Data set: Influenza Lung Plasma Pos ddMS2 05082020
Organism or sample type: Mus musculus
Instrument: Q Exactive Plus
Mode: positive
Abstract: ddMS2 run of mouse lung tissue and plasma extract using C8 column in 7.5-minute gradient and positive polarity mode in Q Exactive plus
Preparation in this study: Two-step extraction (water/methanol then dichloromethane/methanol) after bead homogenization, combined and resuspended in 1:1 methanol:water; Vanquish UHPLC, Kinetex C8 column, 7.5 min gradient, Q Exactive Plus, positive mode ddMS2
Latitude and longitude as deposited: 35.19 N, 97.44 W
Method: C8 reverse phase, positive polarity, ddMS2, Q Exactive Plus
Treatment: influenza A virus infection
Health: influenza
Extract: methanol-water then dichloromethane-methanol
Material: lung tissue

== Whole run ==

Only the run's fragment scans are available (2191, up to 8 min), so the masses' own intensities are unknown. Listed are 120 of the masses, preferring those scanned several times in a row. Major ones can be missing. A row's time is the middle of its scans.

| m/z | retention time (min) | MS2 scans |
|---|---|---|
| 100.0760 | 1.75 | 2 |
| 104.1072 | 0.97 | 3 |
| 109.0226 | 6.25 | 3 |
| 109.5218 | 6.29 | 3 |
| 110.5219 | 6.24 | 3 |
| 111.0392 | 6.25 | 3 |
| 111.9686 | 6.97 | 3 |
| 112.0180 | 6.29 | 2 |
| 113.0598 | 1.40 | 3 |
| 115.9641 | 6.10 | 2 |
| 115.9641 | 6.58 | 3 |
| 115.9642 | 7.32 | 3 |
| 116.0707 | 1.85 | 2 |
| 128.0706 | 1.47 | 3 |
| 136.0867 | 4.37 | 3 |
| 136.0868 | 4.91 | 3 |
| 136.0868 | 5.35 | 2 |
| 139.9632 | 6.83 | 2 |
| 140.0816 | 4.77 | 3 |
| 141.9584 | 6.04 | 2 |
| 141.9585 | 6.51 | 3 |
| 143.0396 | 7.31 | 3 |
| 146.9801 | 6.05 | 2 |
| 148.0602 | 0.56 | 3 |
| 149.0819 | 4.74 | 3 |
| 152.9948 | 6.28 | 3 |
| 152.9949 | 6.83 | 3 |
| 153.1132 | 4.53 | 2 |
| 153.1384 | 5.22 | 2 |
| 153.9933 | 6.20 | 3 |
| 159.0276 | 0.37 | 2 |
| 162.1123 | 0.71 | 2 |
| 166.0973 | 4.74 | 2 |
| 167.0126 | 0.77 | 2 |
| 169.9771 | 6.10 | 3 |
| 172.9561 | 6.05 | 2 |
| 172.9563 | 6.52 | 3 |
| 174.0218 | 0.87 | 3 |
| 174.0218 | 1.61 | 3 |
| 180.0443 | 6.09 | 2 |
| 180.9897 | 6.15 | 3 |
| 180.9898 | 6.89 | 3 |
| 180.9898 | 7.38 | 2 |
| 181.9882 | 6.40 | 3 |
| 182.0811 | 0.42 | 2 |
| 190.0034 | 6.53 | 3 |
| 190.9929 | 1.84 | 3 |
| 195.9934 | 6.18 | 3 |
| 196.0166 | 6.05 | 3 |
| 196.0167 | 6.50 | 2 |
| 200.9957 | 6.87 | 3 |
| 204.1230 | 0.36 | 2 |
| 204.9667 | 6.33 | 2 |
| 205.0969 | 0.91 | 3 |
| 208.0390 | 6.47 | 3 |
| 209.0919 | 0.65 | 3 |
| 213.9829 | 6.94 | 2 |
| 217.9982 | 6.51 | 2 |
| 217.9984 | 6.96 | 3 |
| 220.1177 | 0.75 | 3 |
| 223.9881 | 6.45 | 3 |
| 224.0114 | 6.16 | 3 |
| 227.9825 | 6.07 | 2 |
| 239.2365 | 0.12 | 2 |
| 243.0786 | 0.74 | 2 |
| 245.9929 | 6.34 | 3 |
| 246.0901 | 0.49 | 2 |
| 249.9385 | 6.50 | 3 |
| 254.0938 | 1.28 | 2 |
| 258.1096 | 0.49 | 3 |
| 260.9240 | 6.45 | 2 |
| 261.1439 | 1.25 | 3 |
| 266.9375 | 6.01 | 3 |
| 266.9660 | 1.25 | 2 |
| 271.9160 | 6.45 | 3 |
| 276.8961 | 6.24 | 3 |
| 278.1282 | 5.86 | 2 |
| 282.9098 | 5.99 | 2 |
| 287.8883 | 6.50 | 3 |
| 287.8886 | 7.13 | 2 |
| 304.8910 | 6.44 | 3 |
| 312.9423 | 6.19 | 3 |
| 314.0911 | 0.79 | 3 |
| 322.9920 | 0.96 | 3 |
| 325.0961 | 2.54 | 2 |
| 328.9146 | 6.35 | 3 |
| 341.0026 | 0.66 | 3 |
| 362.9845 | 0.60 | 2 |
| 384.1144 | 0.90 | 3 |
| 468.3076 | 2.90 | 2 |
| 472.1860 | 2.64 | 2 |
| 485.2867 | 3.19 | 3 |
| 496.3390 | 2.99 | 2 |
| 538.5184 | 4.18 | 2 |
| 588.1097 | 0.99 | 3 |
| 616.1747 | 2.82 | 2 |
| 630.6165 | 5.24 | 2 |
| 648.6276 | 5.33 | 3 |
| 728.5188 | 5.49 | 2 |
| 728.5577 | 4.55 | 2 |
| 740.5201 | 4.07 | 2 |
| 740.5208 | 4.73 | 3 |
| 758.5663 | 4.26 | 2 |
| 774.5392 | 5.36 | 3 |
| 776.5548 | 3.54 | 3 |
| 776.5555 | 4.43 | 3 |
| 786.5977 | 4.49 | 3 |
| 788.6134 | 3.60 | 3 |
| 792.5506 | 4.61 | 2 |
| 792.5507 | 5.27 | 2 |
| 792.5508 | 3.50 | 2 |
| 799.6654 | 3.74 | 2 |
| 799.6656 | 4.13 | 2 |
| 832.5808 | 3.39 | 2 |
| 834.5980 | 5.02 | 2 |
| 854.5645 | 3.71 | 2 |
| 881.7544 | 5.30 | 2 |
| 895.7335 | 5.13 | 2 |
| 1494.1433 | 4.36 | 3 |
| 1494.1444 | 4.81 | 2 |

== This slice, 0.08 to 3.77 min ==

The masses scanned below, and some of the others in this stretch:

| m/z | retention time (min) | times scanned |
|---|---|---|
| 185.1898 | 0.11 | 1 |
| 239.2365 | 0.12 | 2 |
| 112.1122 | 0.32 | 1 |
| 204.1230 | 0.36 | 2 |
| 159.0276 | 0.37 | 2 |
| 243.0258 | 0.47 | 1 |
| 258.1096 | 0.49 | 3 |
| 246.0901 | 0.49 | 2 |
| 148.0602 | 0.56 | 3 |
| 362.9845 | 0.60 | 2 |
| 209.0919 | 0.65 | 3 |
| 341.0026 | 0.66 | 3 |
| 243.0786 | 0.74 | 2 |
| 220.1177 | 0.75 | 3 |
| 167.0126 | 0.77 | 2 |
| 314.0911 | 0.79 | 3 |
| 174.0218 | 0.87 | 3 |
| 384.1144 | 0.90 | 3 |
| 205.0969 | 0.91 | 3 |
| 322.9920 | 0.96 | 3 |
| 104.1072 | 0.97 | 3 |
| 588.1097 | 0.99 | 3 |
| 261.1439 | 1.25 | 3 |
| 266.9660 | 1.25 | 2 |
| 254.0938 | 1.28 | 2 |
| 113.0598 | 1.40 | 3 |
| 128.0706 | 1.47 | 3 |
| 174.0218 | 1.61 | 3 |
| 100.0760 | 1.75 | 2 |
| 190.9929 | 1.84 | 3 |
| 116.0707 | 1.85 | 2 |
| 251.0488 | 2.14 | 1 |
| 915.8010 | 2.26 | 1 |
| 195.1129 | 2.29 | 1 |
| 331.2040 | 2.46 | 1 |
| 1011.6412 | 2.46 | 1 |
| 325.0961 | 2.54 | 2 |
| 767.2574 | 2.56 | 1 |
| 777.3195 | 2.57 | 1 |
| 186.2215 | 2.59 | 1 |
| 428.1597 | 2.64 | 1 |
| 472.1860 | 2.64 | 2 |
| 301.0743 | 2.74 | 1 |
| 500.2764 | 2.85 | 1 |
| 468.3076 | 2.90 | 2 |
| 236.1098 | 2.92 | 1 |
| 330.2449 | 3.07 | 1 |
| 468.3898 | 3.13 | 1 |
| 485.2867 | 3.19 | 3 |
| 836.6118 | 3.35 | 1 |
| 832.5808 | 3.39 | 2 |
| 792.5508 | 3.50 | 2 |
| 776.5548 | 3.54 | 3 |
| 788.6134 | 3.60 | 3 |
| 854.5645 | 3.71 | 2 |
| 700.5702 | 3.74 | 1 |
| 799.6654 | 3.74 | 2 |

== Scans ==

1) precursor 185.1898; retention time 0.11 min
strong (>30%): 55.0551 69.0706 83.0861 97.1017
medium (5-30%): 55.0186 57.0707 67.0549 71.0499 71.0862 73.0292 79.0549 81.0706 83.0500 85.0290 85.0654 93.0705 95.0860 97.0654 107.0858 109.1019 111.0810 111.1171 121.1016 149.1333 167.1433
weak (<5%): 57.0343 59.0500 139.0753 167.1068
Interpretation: Likely formula C12H24O ([M+H]+, ion C12H25O+). Estimated probability 0.95.
Peaks: m/z 55.0551 C4H7+; m/z 57.0343 C3H5O+; m/z 57.0707 C4H9+; m/z 59.0500 C3H7O+; m/z 67.0549 C5H7+; m/z 69.0706 C5H9+; m/z 71.0499 C4H7O+; m/z 71.0862 C5H11+; m/z 81.0706 C6H9+; m/z 83.0861 C6H11+; m/z 85.0654 C5H9O+; m/z 95.0860 C7H11+; m/z 97.1017 C7H13+ loss of C5H12O; m/z 111.1171 C8H15+ loss of C4H10O

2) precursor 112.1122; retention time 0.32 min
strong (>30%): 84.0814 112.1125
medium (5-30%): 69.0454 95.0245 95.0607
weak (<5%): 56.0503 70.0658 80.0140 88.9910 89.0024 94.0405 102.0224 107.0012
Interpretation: Composition C7H14N+; not identified further. May be an in-source fragment. Estimated probability 0.99.
Peaks: m/z 56.0503 C3H6N+ loss of C4H8; m/z 70.0658 C4H8N+ loss of C3H6; m/z 84.0814 C5H10N+ loss of C2H4; m/z 112.1125 C7H14N+ (precursor)

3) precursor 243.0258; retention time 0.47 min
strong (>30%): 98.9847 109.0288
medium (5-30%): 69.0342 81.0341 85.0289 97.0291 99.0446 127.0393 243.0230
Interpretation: [M+H-H2O]+ of C6H13O9P; a weak lead is Glucose 6-phosphate, O=P(O)(O)OCC1OC(O)C(O)C(O)C1O or something close to it. Estimated probability 0.51. Likely class: Organooxygen compounds.
Possible structures (probability): Glucose 6-phosphate, O=P(O)(O)OCC1OC(O)C(O)C(O)C1O as [M+H-H2O]+ 13%; O=P1(O)OCC2OC(O)C(O)C(O)C2O1 as [M+H]+ 5%; other 82%
Peaks: m/z 69.0342 C4H5O+; m/z 81.0341 C5H5O+; m/z 85.0289 C4H5O2+; m/z 97.0291 C5H5O2+; m/z 98.9847 H4O4P+; m/z 99.0446 C5H7O2+; m/z 109.0288 C6H5O2+; m/z 127.0393 C6H7O3+

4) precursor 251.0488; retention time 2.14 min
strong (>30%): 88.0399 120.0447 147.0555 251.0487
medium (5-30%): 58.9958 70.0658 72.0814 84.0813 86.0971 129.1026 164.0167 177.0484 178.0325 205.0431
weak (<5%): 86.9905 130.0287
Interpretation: Likely formula C11H10N2O3S ([M+H]+, ion C11H11N2O3S+). Estimated probability 0.97.
Possible structures for C11H10N2O3S [M+H]+ (probability): O=C(O)C1CSC2(N1)C(=O)Nc1ccccc12 26%; O=C(O)C1CSC2Nc3ccccc3C(=O)N21 (in silico) 9%; other 65%
Peaks: m/z 58.9958 C2H3S+; m/z 86.9905 C3H3OS+; m/z 88.0399 C3H6NO2+; m/z 120.0447 C7H6NO+; m/z 147.0555 C8H7N2O+; m/z 164.0167 C8H6NOS+ loss of C3H5NO2; m/z 177.0484 C9H9N2S+ loss of C2H2O3; m/z 178.0325 C9H8NOS+ loss of C2H3NO2; m/z 205.0431 C10H9N2OS+ loss of CH2O2; m/z 251.0487 C11H11N2O3S+ (precursor)

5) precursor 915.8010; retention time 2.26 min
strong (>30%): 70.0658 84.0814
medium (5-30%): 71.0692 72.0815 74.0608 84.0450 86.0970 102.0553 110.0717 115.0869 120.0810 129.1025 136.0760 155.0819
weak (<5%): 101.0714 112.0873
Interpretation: Small ions: 155.0819 C7H11N2O2+, 136.0760 C8H10NO+, 129.1025 C6H13N2O+, 120.0810 C8H10N+, 115.0869 C5H11N2O+, 110.0717 C5H8N3+, 102.0553 C4H8NO2+, 86.0970 C5H12N+, 84.0814 C5H10N+, 84.0450 C4H6NO+, 74.0608 C3H8NO+, 72.0815 C4H10N+, 70.0658 C4H8N+. Often a marker: 110.0717 (histidine immonium), 86.0970 (leucine or isoleucine immonium), 84.0814 (lysine or pipecolate immonium); isomers are possible. Formula: undetermined. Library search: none.

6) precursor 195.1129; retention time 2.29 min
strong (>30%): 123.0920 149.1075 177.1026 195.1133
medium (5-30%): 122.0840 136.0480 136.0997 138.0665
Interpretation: Composition C10H15N2O2+; not identified further. Estimated probability 0.97.
Peaks: m/z 123.0920 C7H11N2+ loss of C3H4O2; m/z 149.1075 C9H13N2+ loss of CH2O2; m/z 177.1026 C10H13N2O+ loss of H2O; m/z 195.1133 C10H15N2O2+ (precursor)

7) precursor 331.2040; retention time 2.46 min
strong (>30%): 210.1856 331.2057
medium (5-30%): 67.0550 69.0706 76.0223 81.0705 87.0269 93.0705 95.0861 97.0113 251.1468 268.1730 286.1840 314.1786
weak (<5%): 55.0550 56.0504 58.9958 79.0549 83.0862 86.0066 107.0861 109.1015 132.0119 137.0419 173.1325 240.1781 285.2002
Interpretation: Likely formula C16H30N2O3S ([M+H]+, ion C16H31N2O3S+). Estimated probability 0.83.
Peaks: m/z 55.0550 C4H7+; m/z 56.0504 C3H6N+; m/z 58.9958 C2H3S+; m/z 67.0550 C5H7+; m/z 69.0706 C5H9+; m/z 76.0223 C2H6NS+; m/z 79.0549 C6H7+; m/z 81.0705 C6H9+; m/z 83.0862 C6H11+; m/z 86.0066 C3H4NS+; m/z 87.0269 C4H7S+; m/z 93.0705 C7H9+; m/z 95.0861 C7H11+; m/z 97.0113 C5H5S+; m/z 107.0861 C8H11+; m/z 109.1015 C8H13+; m/z 132.0119 C4H6NO2S+; m/z 137.0419 C8H9S+; m/z 173.1325 C13H17+; m/z 210.1856 C13H24NO+; m/z 251.1468 C15H23OS+; m/z 268.1730 C15H26NOS+ loss of CH5NO2; m/z 285.2002 C15H29N2OS+ loss of CH2O2; m/z 286.1840 C15H28NO2S+ loss of CH3NO; m/z 314.1786 C16H28NO3S+ loss of NH3; m/z 331.2057 C16H31N2O3S+ (precursor)

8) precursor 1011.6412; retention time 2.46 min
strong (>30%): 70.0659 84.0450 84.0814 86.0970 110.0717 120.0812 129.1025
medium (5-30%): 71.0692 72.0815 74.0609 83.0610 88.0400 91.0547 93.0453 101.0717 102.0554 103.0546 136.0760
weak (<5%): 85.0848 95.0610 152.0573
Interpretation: Small ions: 136.0760 C8H10NO+, 129.1025 C6H13N2O+, 120.0812 C8H10N+, 110.0717 C5H8N3+, 103.0546 C8H7+, 102.0554 C4H8NO2+, 101.0717 C4H9N2O+, 93.0453 C5H5N2+, 91.0547 C7H7+, 88.0400 C3H6NO2+, 86.0970 C5H12N+, 84.0814 C5H10N+, 84.0450 C4H6NO+, 83.0610 C4H7N2+, 74.0609 C3H8NO+, 72.0815 C4H10N+, 70.0659 C4H8N+. Often a marker: 136.0760 (tyrosine immonium), 120.0812 (phenylalanine immonium), 110.0717 (histidine immonium); isomers are possible. Formula: undetermined. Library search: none.

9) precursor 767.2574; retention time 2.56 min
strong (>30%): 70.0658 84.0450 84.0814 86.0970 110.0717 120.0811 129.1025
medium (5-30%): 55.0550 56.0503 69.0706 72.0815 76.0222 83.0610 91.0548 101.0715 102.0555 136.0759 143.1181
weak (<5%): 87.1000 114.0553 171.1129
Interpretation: Small ions: 129.1025 C6H13N2O+, 120.0811 C8H10N+, 110.0717 C5H8N3+, 102.0555 C4H8NO2+, 101.0715 C4H9N2O+, 91.0548 C7H7+, 86.0970 C5H12N+, 84.0814 C5H10N+, 84.0450 C4H6NO+, 83.0610 C4H7N2+, 72.0815 C4H10N+, 70.0658 C4H8N+, 69.0706 C5H9+, 56.0503 C3H6N+, 55.0550 C4H7+. Often a marker: 120.0811 (phenylalanine immonium), 110.0717 (histidine immonium), 86.0970 (leucine or isoleucine immonium); isomers are possible. Formula: undetermined. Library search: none.

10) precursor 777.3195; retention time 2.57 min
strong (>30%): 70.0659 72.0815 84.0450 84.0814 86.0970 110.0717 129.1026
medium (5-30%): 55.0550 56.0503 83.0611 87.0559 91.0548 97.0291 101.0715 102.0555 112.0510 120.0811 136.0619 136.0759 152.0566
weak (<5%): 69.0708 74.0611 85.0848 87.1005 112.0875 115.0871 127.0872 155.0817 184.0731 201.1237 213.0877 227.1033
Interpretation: Small ions: 129.1026 C6H13N2O+, 120.0811 C8H10N+, 112.0510 C4H6N3O+, 110.0717 C5H8N3+, 102.0555 C4H8NO2+, 101.0715 C4H9N2O+, 97.0291 C5H5O2+, 91.0548 C7H7+, 87.0559 C3H7N2O+, 86.0970 C5H12N+, 84.0814 C5H10N+, 84.0450 C4H6NO+, 83.0611 C4H7N2+, 72.0815 C4H10N+, 70.0659 C4H8N+, 56.0503 C3H6N+, 55.0550 C4H7+. Often a marker: 120.0811 (phenylalanine immonium), 110.0717 (histidine immonium), 84.0814 (lysine or pipecolate immonium); isomers are possible. Formula: undetermined. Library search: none.

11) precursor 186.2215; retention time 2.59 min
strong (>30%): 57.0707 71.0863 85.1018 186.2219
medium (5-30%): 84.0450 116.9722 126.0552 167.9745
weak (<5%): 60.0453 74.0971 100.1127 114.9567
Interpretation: Composition C12H28N+; not identified further. Estimated probability 1.00. Likely class: Organonitrogen compounds.
Peaks: m/z 57.0707 C4H9+; m/z 71.0863 C5H11+; m/z 74.0971 C4H12N+; m/z 85.1018 C6H13+; m/z 100.1127 C6H14N+ loss of C6H14; m/z 186.2219 C12H28N+ (precursor)

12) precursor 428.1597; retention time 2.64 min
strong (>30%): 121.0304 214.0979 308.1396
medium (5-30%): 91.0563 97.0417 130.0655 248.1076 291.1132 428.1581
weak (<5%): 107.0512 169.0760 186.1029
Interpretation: Composition C25H22N3O4+; not identified further. Estimated probability 0.96.
Peaks: m/z 130.0655 C9H8N+; m/z 169.0760 C11H9N2+; m/z 186.1029 C11H12N3+; m/z 214.0979 C12H12N3O+; m/z 248.1076 C17H14NO+; m/z 291.1132 C18H15N2O2+; m/z 308.1396 C18H18N3O2+; m/z 428.1581 C25H22N3O4+ (precursor)

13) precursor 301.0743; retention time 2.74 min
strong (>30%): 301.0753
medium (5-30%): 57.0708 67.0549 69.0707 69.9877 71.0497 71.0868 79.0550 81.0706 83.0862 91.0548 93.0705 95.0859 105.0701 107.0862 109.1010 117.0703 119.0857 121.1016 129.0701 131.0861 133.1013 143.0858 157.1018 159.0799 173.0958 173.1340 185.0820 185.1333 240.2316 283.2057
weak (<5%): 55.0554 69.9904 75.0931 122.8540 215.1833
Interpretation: Tentative composition C18H15NaOP+. This ion alone may not settle the call.

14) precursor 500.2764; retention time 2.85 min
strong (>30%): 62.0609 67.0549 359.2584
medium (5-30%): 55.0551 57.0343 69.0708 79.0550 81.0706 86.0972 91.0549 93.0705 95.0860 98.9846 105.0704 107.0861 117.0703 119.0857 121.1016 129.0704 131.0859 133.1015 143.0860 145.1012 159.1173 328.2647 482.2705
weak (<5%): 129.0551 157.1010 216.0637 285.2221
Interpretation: Level 3: LPE 20:5 | C25H42NO7P | [M+H]+.
Peaks: m/z 55.0551 C4H7+; m/z 57.0343 C3H5O+; m/z 62.0609 C2H8NO+; m/z 67.0549 C5H7+; m/z 69.0708 C5H9+; m/z 79.0550 C6H7+; m/z 81.0706 C6H9+; m/z 91.0549 C7H7+; m/z 93.0705 C7H9+; m/z 95.0860 C7H11+; m/z 98.9846 H4O4P+; m/z 105.0704 C8H9+; m/z 107.0861 C8H11+; m/z 117.0703 C9H9+; m/z 119.0857 C9H11+; m/z 121.1016 C9H13+; m/z 129.0551 C6H9O3+; m/z 129.0704 C10H9+; m/z 131.0859 C10H11+; m/z 133.1015 C10H13+; m/z 143.0860 C11H11+; m/z 145.1012 C11H13+; m/z 157.1010 C12H13+; m/z 159.1173 C12H15+; m/z 216.0637 C5H15NO6P+; m/z 285.2221 C20H29O+; m/z 328.2647 C22H34NO+; m/z 359.2584 C23H35O3+; m/z 482.2705 C25H41NO6P+ loss of H2O

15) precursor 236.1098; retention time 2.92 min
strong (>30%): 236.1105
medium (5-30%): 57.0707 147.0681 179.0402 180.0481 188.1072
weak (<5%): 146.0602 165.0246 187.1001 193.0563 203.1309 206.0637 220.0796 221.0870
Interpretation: Likely formula C13H17NOS ([M+H]+, ion C13H18NOS+). Estimated probability 0.97.
Peaks: m/z 57.0707 C4H9+; m/z 146.0602 C9H8NO+ loss of C4H10S; m/z 147.0681 C9H9NO+•; m/z 179.0402 C9H9NOS+•; m/z 180.0481 C9H10NOS+ loss of C4H8; m/z 188.1072 C12H14NO+ loss of CH4S; m/z 193.0563 C10H11NOS+•; m/z 203.1309 C13H17NO+•; m/z 206.0637 C11H12NOS+ loss of C2H6; m/z 220.0796 C12H14NOS+ loss of CH4; m/z 236.1105 C13H18NOS+ (precursor)

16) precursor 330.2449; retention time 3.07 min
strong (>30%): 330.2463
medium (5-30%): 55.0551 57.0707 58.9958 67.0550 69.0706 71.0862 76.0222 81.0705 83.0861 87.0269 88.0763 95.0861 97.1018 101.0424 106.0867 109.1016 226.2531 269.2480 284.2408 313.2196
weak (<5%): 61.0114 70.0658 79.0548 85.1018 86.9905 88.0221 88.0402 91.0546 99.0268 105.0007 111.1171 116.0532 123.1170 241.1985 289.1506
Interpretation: Likely formula C18H35NO2S ([M+H]+, ion C18H36NO2S+). Estimated probability 0.95. Likely class: Carboxylic acids and derivatives.
Possible structures for C18H35NO2S [M+H]+ (probability): CCCCCCCCCCCCCCC1NC(C(=O)O)CS1 (in silico) 21%; other 79%
Peaks: m/z 55.0551 C4H7+; m/z 57.0707 C4H9+; m/z 58.9958 C2H3S+; m/z 61.0114 C2H5S+; m/z 67.0550 C5H7+; m/z 69.0706 C5H9+; m/z 70.0658 C4H8N+; m/z 71.0862 C5H11+; m/z 76.0222 C2H6NS+; m/z 79.0548 C6H7+; m/z 81.0705 C6H9+; m/z 83.0861 C6H11+; m/z 85.1018 C6H13+; m/z 86.9905 C3H3OS+; m/z 87.0269 C4H7S+; m/z 88.0221 C3H6NS+; m/z 88.0402 C3H6NO2+; m/z 88.0763 C4H10NO+; m/z 91.0546 C7H7+; m/z 95.0861 C7H11+; m/z 97.1018 C7H13+; m/z 99.0268 C5H7S+; m/z 101.0424 C5H9S+; m/z 105.0007 C3H5O2S+; m/z 106.0867 C4H12NO2+; m/z 109.1016 C8H13+; m/z 111.1171 C8H15+; m/z 116.0532 C5H10NS+; m/z 123.1170 C9H15+; m/z 226.2531 C15H32N+; m/z 241.1985 C15H29S+ loss of C3H7NO2; m/z 269.2480 C17H33O2+ loss of CH3NS; m/z 284.2408 C17H34NS+ loss of CH2O2; m/z 330.2463 C18H36NO2S+ (precursor)

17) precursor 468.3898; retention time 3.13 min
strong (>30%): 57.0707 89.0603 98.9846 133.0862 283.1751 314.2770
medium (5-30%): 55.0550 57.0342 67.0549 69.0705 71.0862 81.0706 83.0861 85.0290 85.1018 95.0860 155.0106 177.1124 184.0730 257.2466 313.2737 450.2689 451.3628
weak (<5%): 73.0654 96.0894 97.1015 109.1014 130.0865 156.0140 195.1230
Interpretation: Likely formula C24H50O7 ([M+NH4]+, ion C24H54NO7+). Estimated probability 0.93. Likely class: Organooxygen compounds.
Possible structures for C24H50O7 [M+NH4]+ (probability): Hexaethylene glycol monododecyl ether, CCCCCCCCCCCCOCCOCCOCCOCCOCCOCCO 46%; other 54%
Peaks: m/z 55.0550 C4H7+; m/z 57.0342 C3H5O+; m/z 57.0707 C4H9+; m/z 67.0549 C5H7+; m/z 69.0705 C5H9+; m/z 71.0862 C5H11+; m/z 73.0654 C4H9O+; m/z 81.0706 C6H9+; m/z 83.0861 C6H11+; m/z 85.0290 C4H5O2+; m/z 85.1018 C6H13+; m/z 95.0860 C7H11+; m/z 97.1015 C7H13+; m/z 109.1014 C8H13+; m/z 195.1230 C8H19O5+

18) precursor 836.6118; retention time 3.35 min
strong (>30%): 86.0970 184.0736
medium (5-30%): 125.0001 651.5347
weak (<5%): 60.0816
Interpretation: Composition C46H88NNaO8P+; not identified further. Estimated probability 0.91. Likely class: Glycerophospholipids. This ion alone may not settle the call.
Peaks: m/z 60.0816 C3H10N+; m/z 86.0970 C5H12N+

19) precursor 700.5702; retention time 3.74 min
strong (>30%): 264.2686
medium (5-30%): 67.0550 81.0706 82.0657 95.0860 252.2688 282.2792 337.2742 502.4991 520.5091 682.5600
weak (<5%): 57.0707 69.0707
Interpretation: The fragments point to hexosylceramide: HexCer 18:1;O2/16:0, C40H77NO8, [M+H]+. Double-bond positions are not determined.
Peaks: m/z 57.0707 C4H9+; m/z 67.0550 C5H7+; m/z 69.0707 C5H9+; m/z 81.0706 C6H9+; m/z 82.0657 C5H8N+; m/z 95.0860 C7H11+; m/z 252.2688 C17H34N+; m/z 282.2792 C18H36NO+; m/z 337.2742 C21H37O3+; m/z 502.4991 C34H64NO+; m/z 520.5091 C34H66NO2+

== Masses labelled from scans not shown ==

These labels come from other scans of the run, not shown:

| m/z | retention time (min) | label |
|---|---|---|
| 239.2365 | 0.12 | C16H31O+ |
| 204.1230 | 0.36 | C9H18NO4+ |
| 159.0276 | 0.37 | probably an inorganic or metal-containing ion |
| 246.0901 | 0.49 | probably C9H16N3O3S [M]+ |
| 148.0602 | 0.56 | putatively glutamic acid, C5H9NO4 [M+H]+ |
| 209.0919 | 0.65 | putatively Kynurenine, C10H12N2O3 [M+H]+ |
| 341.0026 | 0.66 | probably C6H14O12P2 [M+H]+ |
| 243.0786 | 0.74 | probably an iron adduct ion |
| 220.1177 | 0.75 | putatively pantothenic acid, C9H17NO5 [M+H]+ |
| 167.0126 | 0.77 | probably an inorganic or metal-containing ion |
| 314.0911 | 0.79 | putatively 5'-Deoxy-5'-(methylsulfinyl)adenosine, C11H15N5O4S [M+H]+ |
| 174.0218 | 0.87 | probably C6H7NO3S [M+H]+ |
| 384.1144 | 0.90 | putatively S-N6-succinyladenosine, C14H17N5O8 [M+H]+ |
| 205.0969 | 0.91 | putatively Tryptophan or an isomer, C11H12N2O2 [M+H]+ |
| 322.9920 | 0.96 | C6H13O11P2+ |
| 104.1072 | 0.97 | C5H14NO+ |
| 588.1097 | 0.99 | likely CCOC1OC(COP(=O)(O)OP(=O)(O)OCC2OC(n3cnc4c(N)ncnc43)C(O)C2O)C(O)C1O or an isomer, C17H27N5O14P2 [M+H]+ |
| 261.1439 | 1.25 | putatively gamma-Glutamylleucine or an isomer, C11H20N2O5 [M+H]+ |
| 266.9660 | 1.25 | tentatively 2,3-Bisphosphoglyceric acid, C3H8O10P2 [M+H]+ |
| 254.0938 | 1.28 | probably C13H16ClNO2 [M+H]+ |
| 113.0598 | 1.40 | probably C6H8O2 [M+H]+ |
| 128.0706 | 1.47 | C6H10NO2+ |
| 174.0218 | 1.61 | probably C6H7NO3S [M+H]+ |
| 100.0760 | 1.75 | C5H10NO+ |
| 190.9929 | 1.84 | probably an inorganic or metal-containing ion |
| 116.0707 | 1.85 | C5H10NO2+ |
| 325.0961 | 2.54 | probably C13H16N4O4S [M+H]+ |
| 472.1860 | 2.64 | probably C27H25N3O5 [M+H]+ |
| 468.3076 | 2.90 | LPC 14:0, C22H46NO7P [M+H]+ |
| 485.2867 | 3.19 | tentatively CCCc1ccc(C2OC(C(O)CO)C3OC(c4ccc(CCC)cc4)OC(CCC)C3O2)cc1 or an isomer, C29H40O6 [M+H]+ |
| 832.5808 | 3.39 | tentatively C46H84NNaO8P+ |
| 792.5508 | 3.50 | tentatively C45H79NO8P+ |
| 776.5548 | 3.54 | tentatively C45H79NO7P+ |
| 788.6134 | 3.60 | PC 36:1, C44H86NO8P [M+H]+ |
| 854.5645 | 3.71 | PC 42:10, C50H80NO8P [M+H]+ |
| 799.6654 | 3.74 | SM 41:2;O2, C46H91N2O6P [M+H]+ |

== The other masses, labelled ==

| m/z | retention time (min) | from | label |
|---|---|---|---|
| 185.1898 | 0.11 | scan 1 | probably C12H24O [M+H]+ |
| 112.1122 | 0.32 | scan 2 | C7H14N+ |
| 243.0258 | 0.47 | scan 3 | tentatively Glucose 6-phosphate or an isomer, C6H13O9P [M+H-H2O]+ |
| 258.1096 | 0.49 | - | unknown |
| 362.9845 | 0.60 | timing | probably [M+Na]+ of the molecule that gives 341.0026 (C6H14O12P2) |
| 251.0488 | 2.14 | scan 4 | probably C11H10N2O3S [M+H]+ |
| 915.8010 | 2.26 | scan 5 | unknown |
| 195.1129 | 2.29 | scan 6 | C10H15N2O2+ |
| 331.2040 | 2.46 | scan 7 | probably C16H30N2O3S [M+H]+ |
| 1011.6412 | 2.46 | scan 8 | unknown |
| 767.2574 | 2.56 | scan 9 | unknown |
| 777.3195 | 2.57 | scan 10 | unknown |
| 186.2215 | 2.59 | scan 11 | C12H28N+ |
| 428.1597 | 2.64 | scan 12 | C25H22N3O4+ |
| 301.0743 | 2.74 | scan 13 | tentatively C18H15NaOP+ |
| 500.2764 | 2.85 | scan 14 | LPE 20:5, C25H42NO7P [M+H]+ |
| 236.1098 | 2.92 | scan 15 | probably C13H17NOS [M+H]+ |
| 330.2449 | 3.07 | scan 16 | probably C18H35NO2S [M+H]+ |
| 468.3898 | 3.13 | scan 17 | probably C24H50O7 [M+NH4]+ |
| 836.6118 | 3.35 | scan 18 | probably C46H88NNaO8P+ |
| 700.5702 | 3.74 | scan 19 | HexCer 18:1;O2/16:0, C40H77NO8 [M+H]+ |

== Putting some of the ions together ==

- At 0.66 min, 2 masses probably come from one molecule, C6H14O12P2: 341.0026 [M+H]+ and 362.9845 [M+Na]+.